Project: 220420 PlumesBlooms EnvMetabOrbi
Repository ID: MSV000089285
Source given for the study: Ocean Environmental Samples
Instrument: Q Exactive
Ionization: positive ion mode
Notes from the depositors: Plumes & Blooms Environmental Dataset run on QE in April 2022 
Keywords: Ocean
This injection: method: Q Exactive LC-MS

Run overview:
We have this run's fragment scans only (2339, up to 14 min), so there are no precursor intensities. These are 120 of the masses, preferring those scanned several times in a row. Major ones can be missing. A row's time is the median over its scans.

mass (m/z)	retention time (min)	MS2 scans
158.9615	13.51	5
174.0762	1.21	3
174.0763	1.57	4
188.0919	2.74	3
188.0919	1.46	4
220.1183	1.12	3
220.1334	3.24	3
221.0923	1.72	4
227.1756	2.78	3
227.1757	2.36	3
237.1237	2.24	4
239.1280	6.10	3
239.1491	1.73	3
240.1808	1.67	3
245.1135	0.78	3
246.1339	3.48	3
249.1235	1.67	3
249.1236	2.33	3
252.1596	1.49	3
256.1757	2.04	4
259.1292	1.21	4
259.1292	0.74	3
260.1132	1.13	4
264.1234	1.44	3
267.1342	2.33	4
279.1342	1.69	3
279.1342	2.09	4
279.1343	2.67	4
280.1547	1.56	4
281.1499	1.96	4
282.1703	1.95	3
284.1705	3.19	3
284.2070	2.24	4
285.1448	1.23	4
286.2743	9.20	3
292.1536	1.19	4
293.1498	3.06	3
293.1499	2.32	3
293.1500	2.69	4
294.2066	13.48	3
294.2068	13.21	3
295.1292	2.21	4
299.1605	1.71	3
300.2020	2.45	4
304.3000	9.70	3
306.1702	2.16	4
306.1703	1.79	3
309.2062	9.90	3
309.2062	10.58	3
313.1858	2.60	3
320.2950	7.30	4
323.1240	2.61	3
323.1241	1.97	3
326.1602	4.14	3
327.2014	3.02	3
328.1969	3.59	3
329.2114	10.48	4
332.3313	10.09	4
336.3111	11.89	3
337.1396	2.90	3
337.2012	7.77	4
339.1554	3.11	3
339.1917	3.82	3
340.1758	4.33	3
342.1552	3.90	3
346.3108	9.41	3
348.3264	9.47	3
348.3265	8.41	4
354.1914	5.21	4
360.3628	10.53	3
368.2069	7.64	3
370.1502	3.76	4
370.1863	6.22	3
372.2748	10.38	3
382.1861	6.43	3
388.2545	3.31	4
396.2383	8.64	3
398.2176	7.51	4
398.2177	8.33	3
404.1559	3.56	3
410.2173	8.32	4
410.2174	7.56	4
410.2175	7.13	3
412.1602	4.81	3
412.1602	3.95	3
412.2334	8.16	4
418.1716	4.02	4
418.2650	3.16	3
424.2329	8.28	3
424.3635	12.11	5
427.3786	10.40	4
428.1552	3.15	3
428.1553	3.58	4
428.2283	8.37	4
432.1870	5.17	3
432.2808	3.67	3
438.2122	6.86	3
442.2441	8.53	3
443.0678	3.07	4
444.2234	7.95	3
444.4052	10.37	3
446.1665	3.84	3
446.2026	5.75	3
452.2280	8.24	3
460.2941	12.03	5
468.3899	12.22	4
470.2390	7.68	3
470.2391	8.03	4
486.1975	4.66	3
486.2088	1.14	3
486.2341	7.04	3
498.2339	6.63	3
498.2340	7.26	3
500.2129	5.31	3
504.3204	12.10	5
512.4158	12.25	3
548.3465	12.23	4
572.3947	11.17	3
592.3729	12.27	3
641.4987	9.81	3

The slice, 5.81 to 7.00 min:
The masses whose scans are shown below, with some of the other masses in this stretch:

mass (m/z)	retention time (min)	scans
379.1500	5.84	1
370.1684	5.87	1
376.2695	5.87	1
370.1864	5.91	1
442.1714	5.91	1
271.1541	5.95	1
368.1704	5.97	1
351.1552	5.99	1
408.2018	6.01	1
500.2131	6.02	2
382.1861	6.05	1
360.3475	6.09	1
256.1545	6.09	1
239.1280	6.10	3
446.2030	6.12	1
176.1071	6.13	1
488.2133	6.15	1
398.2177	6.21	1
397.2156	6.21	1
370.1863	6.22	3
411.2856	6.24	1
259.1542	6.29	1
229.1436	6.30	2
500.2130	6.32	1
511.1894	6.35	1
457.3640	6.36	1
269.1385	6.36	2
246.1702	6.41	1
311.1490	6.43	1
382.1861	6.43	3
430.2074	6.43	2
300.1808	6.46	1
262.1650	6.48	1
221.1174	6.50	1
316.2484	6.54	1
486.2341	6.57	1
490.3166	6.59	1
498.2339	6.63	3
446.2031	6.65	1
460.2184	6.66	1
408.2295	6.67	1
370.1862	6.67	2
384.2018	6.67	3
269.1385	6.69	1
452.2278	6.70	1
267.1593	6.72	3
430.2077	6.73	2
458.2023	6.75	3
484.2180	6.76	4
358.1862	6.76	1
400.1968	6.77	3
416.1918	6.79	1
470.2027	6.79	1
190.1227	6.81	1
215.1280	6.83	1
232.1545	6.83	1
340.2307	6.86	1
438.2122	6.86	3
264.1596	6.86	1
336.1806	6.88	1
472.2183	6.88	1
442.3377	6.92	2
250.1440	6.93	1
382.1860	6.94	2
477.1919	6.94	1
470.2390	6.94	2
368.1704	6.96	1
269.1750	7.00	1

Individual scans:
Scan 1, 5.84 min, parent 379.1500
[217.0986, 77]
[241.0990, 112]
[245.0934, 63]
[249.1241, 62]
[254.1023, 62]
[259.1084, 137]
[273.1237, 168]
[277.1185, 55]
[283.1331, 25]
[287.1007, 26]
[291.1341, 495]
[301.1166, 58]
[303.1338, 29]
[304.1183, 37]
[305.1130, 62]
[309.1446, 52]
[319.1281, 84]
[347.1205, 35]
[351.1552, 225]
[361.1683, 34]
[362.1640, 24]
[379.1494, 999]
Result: Best ion formula, uncertain: C18H23N2O7+.
Peaks:
  m/z 379.1494 C18H23N2O7+ (precursor)
  m/z 351.1552 C17H23N2O6+ loss of CO
  m/z 309.1446 C15H21N2O5+ loss of C3H2O2
  m/z 305.1130 C15H17N2O5+ loss of C3H6O2
  m/z 304.1183 C16H18NO5+ loss of C2H5NO2
  m/z 303.1338 C16H19N2O4+ loss of C2H4O3
  m/z 301.1166 C13H19NO7+•
  m/z 291.1341 C15H19N2O4+ loss of C3H4O3
  m/z 277.1185 C14H17N2O4+
  m/z 273.1237 C15H17N2O3+
  m/z 259.1084 C14H15N2O3+
  m/z 254.1023 C12H16NO5+
  m/z 249.1241 C13H17N2O3+

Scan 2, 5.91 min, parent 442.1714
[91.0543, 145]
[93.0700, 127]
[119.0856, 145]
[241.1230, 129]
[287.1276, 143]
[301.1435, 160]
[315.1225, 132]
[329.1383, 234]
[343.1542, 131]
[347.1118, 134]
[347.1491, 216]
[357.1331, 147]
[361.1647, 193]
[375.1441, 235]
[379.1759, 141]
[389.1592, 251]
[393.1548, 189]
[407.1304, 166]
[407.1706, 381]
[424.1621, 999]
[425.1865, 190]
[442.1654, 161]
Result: Best ion formula, uncertain: C20H28NO10+. A better scan would help confirm this.

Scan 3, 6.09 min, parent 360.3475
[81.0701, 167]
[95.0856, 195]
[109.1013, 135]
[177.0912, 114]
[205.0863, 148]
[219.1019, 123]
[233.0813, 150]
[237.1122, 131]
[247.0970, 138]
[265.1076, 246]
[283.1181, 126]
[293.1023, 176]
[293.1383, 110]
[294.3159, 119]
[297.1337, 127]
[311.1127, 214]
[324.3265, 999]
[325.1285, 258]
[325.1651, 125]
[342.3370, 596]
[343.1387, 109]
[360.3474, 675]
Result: Ion C21H46NO3+, likely [M+H]+ of C21H45NO3; structure open.

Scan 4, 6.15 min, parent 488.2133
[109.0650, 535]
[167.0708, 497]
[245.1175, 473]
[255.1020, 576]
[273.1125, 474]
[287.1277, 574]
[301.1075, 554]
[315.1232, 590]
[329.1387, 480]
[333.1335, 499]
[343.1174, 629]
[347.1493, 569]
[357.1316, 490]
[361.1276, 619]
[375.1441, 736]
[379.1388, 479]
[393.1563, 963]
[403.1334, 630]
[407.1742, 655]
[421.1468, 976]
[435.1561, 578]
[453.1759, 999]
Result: Ion C22H34NO11+, likely [M+NH4]+ of C22H30O11; structure open.
Peaks:
  m/z 453.1759 C22H29O10+ loss of H2O + NH3
  m/z 379.1388 C19H23O8+
  m/z 375.1441 C20H23O7+
  m/z 361.1276 C19H21O7+
  m/z 347.1493 C19H23O6+
  m/z 343.1174 C19H19O6+
  m/z 329.1387 C19H21O5+
  m/z 255.1020 C16H15O3+
  m/z 245.1175 C15H17O3+
  m/z 167.0708 C9H11O3+
  m/z 109.0650 C7H9O+

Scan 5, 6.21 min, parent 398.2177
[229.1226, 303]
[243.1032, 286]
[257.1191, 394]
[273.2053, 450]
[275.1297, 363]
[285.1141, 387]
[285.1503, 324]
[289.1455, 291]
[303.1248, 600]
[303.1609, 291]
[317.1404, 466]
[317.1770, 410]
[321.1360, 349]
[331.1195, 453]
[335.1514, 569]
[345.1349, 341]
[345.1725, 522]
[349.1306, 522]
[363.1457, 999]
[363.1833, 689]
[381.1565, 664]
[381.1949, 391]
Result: No confident formula. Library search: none.

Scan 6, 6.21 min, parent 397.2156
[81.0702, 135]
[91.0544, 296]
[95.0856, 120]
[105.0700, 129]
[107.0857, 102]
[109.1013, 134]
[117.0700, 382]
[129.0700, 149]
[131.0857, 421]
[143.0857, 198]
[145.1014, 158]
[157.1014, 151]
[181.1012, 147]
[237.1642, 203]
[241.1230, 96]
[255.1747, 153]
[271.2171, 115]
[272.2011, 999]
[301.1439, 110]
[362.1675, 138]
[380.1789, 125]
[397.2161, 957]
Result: Candidate ion formulas, none certain: C20H33N2O4S+, score 0.59. Top candidate: [M+H]+ of C20H32N2O4S. Under C20H33N2O4S+: fragment formulas: 272.2011 C18H26NO+, 271.2171 C18H27N2+, 255.1747 C18H23O+, 157.1014 C12H13+, 145.1014 C11H13+, 143.0857 C11H11+, 131.0857 C10H11+, 129.0700 C10H9+, 117.0700 C9H9+, 109.1013 C8H13+, 107.0857 C8H11+, 105.0700 C8H9+, 95.0856 C7H11+, 91.0544 C7H7+, 81.0702 C6H9+. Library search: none.

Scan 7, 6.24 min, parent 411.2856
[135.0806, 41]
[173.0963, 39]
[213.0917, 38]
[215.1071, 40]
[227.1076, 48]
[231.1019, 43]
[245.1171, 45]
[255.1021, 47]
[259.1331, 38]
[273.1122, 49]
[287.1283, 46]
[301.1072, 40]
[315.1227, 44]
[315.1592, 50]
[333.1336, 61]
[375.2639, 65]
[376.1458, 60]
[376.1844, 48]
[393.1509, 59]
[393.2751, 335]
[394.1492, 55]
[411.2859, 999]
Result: Best ion formula, uncertain: C22H39N2O5+.

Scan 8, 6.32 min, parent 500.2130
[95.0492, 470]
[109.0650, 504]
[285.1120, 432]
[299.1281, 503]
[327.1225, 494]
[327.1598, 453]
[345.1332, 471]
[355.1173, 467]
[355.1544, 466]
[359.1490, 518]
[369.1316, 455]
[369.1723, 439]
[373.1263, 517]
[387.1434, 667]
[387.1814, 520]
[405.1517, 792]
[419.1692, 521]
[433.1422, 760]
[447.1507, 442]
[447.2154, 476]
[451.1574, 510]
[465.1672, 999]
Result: Ion C23H34NO11+, likely [M+NH4]+ of C23H30O11; structure open.
Peaks:
  m/z 419.1692 C22H27O8+
  m/z 387.1814 C22H27O6+
  m/z 387.1434 C21H23O7+
  m/z 359.1490 C20H23O6+
  m/z 355.1544 C21H23O5+
  m/z 355.1173 C20H19O6+
  m/z 327.1598 C20H23O4+
  m/z 109.0650 C7H9O+
  m/z 95.0492 C6H7O+

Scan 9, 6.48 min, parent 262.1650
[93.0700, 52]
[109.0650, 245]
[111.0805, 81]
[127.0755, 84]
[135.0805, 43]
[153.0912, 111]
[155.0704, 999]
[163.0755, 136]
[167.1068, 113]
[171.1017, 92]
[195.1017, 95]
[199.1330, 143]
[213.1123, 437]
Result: Ion C12H24NO5+, likely [M+NH4]+ of C12H20O5; structure open.
Peaks:
  m/z 213.1123 C11H17O4+
  m/z 199.1330 C11H19O3+ loss of CH5NO2
  m/z 195.1017 C11H15O3+
  m/z 171.1017 C9H15O3+ loss of C3H9NO2
  m/z 167.1068 C10H15O2+
  m/z 163.0755 C10H11O2+
  m/z 153.0912 C9H13O2+
  m/z 135.0805 C9H11O+
  m/z 127.0755 C7H11O2+
  m/z 111.0805 C7H11O+
  m/z 109.0650 C7H9O+
  m/z 93.0700 C7H9+

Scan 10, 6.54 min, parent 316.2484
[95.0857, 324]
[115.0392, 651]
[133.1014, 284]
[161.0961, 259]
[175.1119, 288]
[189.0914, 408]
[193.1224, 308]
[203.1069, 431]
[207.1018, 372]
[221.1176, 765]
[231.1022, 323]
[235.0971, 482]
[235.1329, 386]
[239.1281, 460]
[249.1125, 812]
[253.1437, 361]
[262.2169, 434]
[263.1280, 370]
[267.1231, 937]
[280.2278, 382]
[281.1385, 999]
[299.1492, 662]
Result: Mass differences fit 2 H2O to 280.2278, 3 H2O to 262.2169. Fragments with one fitting formula: 115.0392 C5H7O3+, 95.0857 C7H11+. No confident formula. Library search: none.

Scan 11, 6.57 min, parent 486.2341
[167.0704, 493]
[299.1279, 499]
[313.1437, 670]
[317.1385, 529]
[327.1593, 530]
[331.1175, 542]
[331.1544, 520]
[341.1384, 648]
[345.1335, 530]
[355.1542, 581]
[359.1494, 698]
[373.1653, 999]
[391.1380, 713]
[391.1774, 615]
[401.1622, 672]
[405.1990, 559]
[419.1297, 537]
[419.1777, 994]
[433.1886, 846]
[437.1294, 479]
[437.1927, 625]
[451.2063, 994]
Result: Composition C23H36NO10+; not identified further.

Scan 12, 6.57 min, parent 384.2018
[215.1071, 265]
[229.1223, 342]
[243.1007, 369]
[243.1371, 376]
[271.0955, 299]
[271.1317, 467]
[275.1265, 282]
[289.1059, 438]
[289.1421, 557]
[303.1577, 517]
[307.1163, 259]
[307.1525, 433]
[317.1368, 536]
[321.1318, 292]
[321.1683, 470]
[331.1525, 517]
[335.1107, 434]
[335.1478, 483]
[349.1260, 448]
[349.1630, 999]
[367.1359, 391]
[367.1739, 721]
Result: Composition C19H30NO7+; not identified further. A better scan would help confirm this.

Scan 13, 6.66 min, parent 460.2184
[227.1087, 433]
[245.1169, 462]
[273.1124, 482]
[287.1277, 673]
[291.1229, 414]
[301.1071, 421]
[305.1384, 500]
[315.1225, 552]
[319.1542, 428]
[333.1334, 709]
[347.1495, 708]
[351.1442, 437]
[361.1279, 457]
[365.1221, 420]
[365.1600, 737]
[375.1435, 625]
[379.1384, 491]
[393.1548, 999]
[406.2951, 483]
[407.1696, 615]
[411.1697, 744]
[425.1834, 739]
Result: Ion C21H34NO10+, likely [M+NH4]+ of C21H30O10; structure open.
Peaks:
  m/z 407.1696 C21H27O8+ loss of 2 H2O + NH3
  m/z 393.1548 C20H25O8+
  m/z 379.1384 C19H23O8+
  m/z 375.1435 C20H23O7+
  m/z 365.1600 C19H25O7+
  m/z 361.1279 C19H21O7+
  m/z 351.1442 C18H23O7+
  m/z 347.1495 C19H23O6+
  m/z 333.1334 C18H21O6+
  m/z 319.1542 C18H23O5+
  m/z 315.1225 C18H19O5+
  m/z 245.1169 C15H17O3+

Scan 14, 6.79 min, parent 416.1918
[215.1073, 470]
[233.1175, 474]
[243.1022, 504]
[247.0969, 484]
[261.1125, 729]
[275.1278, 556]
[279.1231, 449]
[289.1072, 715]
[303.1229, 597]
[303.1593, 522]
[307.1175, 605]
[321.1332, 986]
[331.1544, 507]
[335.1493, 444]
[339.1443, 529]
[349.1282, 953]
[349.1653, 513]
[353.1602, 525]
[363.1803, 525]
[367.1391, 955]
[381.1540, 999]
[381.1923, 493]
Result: Ion C19H30NO9+, likely [M+NH4]+ of C19H26O9; structure open.
Peaks:
  m/z 381.1540 C19H25O8+ loss of H2O + NH3
  m/z 367.1391 C18H23O8+
  m/z 353.1602 C18H25O7+ loss of CH5NO2
  m/z 349.1282 C18H21O7+
  m/z 339.1443 C17H23O7+ loss of C2H7NO2
  m/z 335.1493 C18H23O6+
  m/z 321.1332 C17H21O6+
  m/z 307.1175 C16H19O6+
  m/z 303.1593 C18H23O4+
  m/z 303.1229 C17H19O5+
  m/z 289.1072 C16H17O5+
  m/z 279.1231 C15H19O5+
  m/z 275.1278 C16H19O4+
  m/z 233.1175 C14H17O3+
  m/z 215.1073 C14H15O2+

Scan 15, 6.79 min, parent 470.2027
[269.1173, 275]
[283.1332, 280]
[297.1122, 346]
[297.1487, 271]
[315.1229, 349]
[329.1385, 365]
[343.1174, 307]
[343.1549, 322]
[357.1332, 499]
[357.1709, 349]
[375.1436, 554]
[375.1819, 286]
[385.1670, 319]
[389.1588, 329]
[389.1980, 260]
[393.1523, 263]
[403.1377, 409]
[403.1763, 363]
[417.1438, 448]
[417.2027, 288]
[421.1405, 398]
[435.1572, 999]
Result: Ion C22H32NO10+, likely [M+NH4]+ of C22H28O10; structure open.
Peaks:
  m/z 389.1588 C21H25O7+
  m/z 375.1436 C20H23O7+
  m/z 357.1709 C21H25O5+
  m/z 357.1332 C20H21O6+
  m/z 343.1549 C20H23O5+
  m/z 343.1174 C19H19O6+
  m/z 329.1385 C19H21O5+
  m/z 297.1487 C19H21O3+

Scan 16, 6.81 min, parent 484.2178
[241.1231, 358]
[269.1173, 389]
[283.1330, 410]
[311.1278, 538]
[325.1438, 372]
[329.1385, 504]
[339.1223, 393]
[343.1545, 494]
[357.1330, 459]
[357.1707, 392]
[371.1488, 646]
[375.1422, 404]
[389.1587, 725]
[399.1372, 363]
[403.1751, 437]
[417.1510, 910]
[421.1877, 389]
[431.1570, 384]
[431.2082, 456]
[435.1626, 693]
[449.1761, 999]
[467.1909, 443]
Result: Composition C23H34NO10+; not identified further.
Peaks:
  m/z 467.1909 C23H31O10+ loss of NH3
  m/z 403.1751 C22H27O7+
  m/z 389.1587 C21H25O7+
  m/z 371.1488 C21H23O6+
  m/z 357.1707 C21H25O5+
  m/z 357.1330 C20H21O6+
  m/z 343.1545 C20H23O5+
  m/z 339.1223 C20H19O5+
  m/z 325.1438 C20H21O4+
  m/z 241.1231 C16H17O2+

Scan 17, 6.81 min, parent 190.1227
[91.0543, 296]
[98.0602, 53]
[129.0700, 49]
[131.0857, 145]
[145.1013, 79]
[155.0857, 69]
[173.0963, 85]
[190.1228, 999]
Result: Composition C12H16NO+; not identified further.
Peaks:
  m/z 190.1228 C12H16NO+ (precursor)
  m/z 173.0963 C12H13O+ loss of NH3
  m/z 155.0857 C12H11+ loss of H2O + NH3
  m/z 145.1013 C11H13+ loss of CH3NO
  m/z 131.0857 C10H11+ loss of C2H5NO
  m/z 129.0700 C10H9+ loss of C2H7NO
  m/z 98.0602 C5H8NO+ loss of C7H8
  m/z 91.0543 C7H7+ loss of C5H9NO

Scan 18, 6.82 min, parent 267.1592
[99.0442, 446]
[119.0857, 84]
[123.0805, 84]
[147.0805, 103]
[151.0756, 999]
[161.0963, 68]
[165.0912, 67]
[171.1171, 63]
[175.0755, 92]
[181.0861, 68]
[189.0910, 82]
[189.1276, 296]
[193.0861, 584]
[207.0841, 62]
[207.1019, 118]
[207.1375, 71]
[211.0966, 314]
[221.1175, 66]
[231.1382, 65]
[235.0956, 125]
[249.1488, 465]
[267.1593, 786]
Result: Composition C15H23O4+; not identified further.
Peaks:
  m/z 267.1593 C15H23O4+ (precursor)
  m/z 249.1488 C15H21O3+ loss of H2O
  m/z 231.1382 C15H19O2+ loss of 2 H2O
  m/z 221.1175 C13H17O3+ loss of C2H6O
  m/z 211.0966 C11H15O4+ loss of C4H8
  m/z 207.1375 C13H19O2+ loss of C2H4O2
  m/z 207.1019 C12H15O3+ loss of C3H8O
  m/z 193.0861 C11H13O3+ loss of C4H10O
  m/z 189.1276 C13H17O+ loss of C2H6O3
  m/z 189.0910 C12H13O2+
  m/z 181.0861 C10H13O3+ loss of C5H10O
  m/z 171.1171 C13H15+
  m/z 165.0912 C10H13O2+
  m/z 161.0963 C11H13O+
  m/z 151.0756 C9H11O2+
  m/z 147.0805 C10H11O+
  m/z 123.0805 C8H11O+
  m/z 119.0857 C9H11+
  m/z 99.0442 C5H7O2+

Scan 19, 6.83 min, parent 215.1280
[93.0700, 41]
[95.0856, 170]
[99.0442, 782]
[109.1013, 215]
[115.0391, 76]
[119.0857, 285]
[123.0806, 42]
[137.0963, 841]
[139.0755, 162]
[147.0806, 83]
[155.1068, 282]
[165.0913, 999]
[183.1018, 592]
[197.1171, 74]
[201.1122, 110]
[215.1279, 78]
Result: Composition C11H19O4+; not identified further.
Peaks:
  m/z 215.1279 C11H19O4+ (precursor)
  m/z 201.1122 C10H17O4+ loss of CH2
  m/z 197.1171 C11H17O3+ loss of H2O
  m/z 183.1018 C10H15O3+ loss of CH4O
  m/z 165.0913 C10H13O2+
  m/z 155.1068 C9H15O2+ loss of C2H4O2
  m/z 147.0806 C10H11O+
  m/z 139.0755 C8H11O2+ loss of C3H8O2
  m/z 137.0963 C9H13O+ loss of C2H6O3
  m/z 123.0806 C8H11O+ loss of C3H8O3
  m/z 119.0857 C9H11+
  m/z 115.0391 C5H7O3+
  m/z 109.1013 C8H13+
  m/z 99.0442 C5H7O2+
  m/z 95.0856 C7H11+
  m/z 93.0700 C7H9+

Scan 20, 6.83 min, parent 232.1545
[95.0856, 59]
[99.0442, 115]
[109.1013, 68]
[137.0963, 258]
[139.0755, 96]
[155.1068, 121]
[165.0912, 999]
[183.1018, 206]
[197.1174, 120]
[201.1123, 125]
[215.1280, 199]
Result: Composition C11H22NO4+; not identified further.
Peaks:
  m/z 215.1280 C11H19O4+ loss of NH3
  m/z 201.1123 C10H17O4+ loss of CH5N
  m/z 197.1174 C11H17O3+ loss of H2O + NH3
  m/z 183.1018 C10H15O3+
  m/z 165.0912 C10H13O2+
  m/z 155.1068 C9H15O2+ loss of C2H7NO2
  m/z 139.0755 C8H11O2+
  m/z 137.0963 C9H13O+
  m/z 109.1013 C8H13+
  m/z 99.0442 C5H7O2+
  m/z 95.0856 C7H11+

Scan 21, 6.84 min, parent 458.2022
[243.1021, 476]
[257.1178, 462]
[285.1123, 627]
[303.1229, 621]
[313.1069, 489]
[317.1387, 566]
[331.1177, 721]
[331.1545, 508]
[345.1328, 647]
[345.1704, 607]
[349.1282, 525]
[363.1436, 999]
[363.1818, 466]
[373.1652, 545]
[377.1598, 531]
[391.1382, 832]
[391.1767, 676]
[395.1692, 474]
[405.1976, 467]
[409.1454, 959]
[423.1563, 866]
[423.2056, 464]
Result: Ion C21H32NO10+, likely [M+NH4]+ of C21H28O10; structure open.
Peaks:
  m/z 395.1692 C20H27O8+ loss of CH5NO2
  m/z 391.1382 C20H23O8+
  m/z 377.1598 C20H25O7+
  m/z 363.1818 C20H27O6+ loss of CH5NO4
  m/z 363.1436 C19H23O7+
  m/z 349.1282 C18H21O7+
  m/z 345.1704 C20H25O5+
  m/z 345.1328 C19H21O6+
  m/z 331.1545 C19H23O5+
  m/z 331.1177 C18H19O6+
  m/z 317.1387 C18H21O5+
  m/z 313.1069 C18H17O5+
  m/z 243.1021 C15H15O3+

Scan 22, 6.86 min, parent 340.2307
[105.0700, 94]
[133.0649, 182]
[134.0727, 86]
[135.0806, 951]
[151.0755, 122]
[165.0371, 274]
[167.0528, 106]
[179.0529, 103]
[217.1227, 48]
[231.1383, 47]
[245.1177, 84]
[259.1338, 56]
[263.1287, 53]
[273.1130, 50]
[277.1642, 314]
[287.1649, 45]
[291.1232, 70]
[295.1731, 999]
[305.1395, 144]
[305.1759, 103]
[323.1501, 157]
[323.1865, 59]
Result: Composition C19H34NO2S+; not identified further.
Peaks:
  m/z 295.1731 C17H27O2S+ loss of C2H7N
  m/z 179.0529 C10H11OS+
  m/z 167.0528 C9H11OS+
  m/z 165.0371 C9H9OS+
  m/z 151.0755 C9H11O2+
  m/z 135.0806 C9H11O+
  m/z 133.0649 C9H9O+
  m/z 105.0700 C8H9+

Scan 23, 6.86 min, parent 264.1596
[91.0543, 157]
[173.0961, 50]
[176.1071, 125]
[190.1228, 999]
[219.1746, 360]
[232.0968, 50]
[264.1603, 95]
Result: Ion C15H22NO3+, likely [M+H]+ of C15H21NO3; structure open.
Peaks:
  m/z 264.1603 C15H22NO3+ (precursor)
  m/z 190.1228 C12H16NO+ loss of C3H6O2
  m/z 176.1071 C11H14NO+ loss of C4H8O2
  m/z 173.0961 C12H13O+ loss of C3H9NO2
  m/z 91.0543 C7H7+

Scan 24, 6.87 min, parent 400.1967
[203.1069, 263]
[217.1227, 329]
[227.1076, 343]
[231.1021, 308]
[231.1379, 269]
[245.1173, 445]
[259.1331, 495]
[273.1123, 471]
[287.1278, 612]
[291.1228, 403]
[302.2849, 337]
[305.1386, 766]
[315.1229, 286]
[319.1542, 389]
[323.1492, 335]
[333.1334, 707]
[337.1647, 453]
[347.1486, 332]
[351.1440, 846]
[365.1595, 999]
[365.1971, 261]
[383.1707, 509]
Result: Ion C19H30NO8+, likely [M+NH4]+ of C19H26O8; structure open.
Peaks:
  m/z 383.1707 C19H27O8+ loss of NH3
  m/z 365.1595 C19H25O7+ loss of H2O + NH3
  m/z 351.1440 C18H23O7+
  m/z 347.1486 C19H23O6+ loss of 2 H2O + NH3
  m/z 337.1647 C18H25O6+ loss of CH5NO2
  m/z 333.1334 C18H21O6+
  m/z 323.1492 C17H23O6+ loss of C2H7NO2
  m/z 319.1542 C18H23O5+
  m/z 315.1229 C18H19O5+
  m/z 305.1386 C17H21O5+
  m/z 291.1228 C16H19O5+
  m/z 287.1278 C17H19O4+
  m/z 273.1123 C16H17O4+
  m/z 259.1331 C16H19O3+
  m/z 231.1379 C15H19O2+
  m/z 217.1227 C14H17O2+
  m/z 203.1069 C13H15O2+

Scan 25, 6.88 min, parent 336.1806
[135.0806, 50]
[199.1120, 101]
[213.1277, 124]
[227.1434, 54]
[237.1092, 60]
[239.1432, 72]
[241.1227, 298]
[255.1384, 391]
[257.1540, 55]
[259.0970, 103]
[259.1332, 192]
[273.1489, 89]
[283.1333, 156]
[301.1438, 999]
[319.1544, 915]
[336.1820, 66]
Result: Composition C18H26NO5+; not identified further.
Peaks:
  m/z 336.1820 C18H26NO5+ (precursor)
  m/z 319.1544 C18H23O5+ loss of NH3
  m/z 301.1438 C18H21O4+ loss of H2O + NH3
  m/z 283.1333 C18H19O3+ loss of 2 H2O + NH3
  m/z 273.1489 C17H21O3+ loss of CH5NO2
  m/z 259.1332 C16H19O3+ loss of C2H7NO2
  m/z 259.0970 C15H15O4+
  m/z 257.1540 C17H21O2+ loss of CH5NO3
  m/z 255.1384 C17H19O2+
  m/z 241.1227 C16H17O2+
  m/z 239.1432 C17H19O+
  m/z 227.1434 C16H19O+
  m/z 213.1277 C15H17O+
  m/z 199.1120 C14H15O+
  m/z 135.0806 C9H11O+

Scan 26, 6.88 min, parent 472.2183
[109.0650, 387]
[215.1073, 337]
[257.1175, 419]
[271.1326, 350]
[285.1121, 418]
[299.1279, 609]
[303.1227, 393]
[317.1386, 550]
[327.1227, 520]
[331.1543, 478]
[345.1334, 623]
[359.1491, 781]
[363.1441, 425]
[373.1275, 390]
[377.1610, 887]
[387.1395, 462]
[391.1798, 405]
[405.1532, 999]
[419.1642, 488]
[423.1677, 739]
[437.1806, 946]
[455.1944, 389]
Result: Composition C22H34NO10+; not identified further.
Peaks:
  m/z 437.1806 C22H29O9+ loss of H2O + NH3
  m/z 377.1610 C20H25O7+
  m/z 373.1275 C20H21O7+
  m/z 363.1441 C19H23O7+
  m/z 359.1491 C20H23O6+
  m/z 345.1334 C19H21O6+
  m/z 331.1543 C19H23O5+
  m/z 327.1227 C19H19O5+
  m/z 257.1175 C16H17O3+
  m/z 215.1073 C14H15O2+
  m/z 109.0650 C7H9O+

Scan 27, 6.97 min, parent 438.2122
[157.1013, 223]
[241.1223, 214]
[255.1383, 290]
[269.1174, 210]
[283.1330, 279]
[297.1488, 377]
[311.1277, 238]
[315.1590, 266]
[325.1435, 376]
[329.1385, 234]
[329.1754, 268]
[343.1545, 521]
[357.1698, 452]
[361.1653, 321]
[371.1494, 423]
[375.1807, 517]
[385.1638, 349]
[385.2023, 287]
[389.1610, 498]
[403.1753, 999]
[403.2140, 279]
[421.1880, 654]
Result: Ion C22H32NO8+, likely [M+NH4]+ of C22H28O8; structure open. Likely class: Prenol lipids.
Peaks:
  m/z 403.1753 C22H27O7+ loss of H2O + NH3
  m/z 389.1610 C21H25O7+
  m/z 385.1638 C22H25O6+ loss of 2 H2O + NH3
  m/z 375.1807 C21H27O6+ loss of CH5NO2
  m/z 371.1494 C21H23O6+
  m/z 361.1653 C20H25O6+ loss of C2H7NO2
  m/z 357.1698 C21H25O5+
  m/z 343.1545 C20H23O5+
  m/z 329.1754 C20H25O4+
  m/z 329.1385 C19H21O5+
  m/z 325.1435 C20H21O4+
  m/z 315.1590 C19H23O4+
  m/z 311.1277 C19H19O4+
  m/z 297.1488 C19H21O3+
  m/z 255.1383 C17H19O2+
  m/z 241.1223 C16H17O2+
  m/z 157.1013 C12H13+

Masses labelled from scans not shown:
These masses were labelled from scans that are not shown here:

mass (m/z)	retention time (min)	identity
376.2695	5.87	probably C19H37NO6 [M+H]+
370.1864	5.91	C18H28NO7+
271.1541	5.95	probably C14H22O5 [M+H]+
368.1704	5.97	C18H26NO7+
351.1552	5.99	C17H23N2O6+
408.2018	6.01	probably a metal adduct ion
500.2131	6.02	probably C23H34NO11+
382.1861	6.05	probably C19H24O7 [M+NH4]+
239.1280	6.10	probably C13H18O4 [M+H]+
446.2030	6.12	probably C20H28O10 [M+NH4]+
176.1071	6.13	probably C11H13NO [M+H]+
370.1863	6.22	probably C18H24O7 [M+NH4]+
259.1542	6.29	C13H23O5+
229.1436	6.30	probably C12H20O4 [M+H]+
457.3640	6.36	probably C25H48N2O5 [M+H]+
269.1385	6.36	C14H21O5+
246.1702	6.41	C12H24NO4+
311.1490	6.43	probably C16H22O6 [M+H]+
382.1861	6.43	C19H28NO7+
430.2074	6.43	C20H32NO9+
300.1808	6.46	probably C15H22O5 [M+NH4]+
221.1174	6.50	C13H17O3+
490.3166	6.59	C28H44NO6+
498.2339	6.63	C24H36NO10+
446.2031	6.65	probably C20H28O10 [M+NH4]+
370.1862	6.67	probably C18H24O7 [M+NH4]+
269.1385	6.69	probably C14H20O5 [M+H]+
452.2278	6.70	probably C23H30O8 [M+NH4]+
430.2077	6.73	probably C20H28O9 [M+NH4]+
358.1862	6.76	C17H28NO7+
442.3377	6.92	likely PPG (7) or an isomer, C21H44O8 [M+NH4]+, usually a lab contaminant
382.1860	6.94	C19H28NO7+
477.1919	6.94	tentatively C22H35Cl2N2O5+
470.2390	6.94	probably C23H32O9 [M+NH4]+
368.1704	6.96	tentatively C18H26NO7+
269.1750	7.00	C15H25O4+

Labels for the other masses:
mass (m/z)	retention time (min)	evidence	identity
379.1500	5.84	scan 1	tentatively C18H23N2O7+
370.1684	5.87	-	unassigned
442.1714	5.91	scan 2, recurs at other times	tentatively C20H28NO10+ (perhaps background, or a peak's tail)
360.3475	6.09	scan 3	probably C21H45NO3 [M+H]+
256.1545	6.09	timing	probably [M+NH4]+ of the molecule that gives 239.1280 (C13H18O4)
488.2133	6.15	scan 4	probably C22H30O11 [M+NH4]+
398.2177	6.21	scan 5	unassigned
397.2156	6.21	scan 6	unassigned
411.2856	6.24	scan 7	tentatively C22H39N2O5+
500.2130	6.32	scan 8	probably C23H30O11 [M+NH4]+
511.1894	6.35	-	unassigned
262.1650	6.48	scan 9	probably C12H20O5 [M+NH4]+
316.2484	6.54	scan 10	unassigned
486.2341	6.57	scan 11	probably C23H36NO10+
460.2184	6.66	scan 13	probably C21H30O10 [M+NH4]+
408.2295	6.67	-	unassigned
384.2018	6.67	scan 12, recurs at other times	probably C19H30NO7+ (perhaps background, or a peak's tail)
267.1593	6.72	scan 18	C15H23O4+
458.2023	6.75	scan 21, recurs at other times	probably C21H28O10 [M+NH4]+ (perhaps background, or a peak's tail)
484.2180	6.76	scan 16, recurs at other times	C23H34NO10+ (perhaps background, or a peak's tail)
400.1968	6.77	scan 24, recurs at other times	probably C19H26O8 [M+NH4]+ (perhaps background, or a peak's tail)
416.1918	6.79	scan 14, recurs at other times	probably C19H26O9 [M+NH4]+ (perhaps background, or a peak's tail)
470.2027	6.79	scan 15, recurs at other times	probably C22H28O10 [M+NH4]+ (perhaps background, or a peak's tail)
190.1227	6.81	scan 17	C12H16NO+
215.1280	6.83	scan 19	C11H19O4+
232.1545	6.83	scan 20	C11H22NO4+
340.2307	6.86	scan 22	C19H34NO2S+
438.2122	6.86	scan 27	probably C22H28O8 [M+NH4]+
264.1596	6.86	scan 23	probably C15H21NO3 [M+H]+
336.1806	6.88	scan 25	C18H26NO5+
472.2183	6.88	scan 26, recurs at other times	C22H34NO10+ (perhaps background, or a peak's tail)
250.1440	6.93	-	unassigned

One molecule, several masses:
- At 6.10 min, 2 masses probably come from one molecule, C13H18O4: 239.1280 [M+H]+ and 256.1545 [M+NH4]+.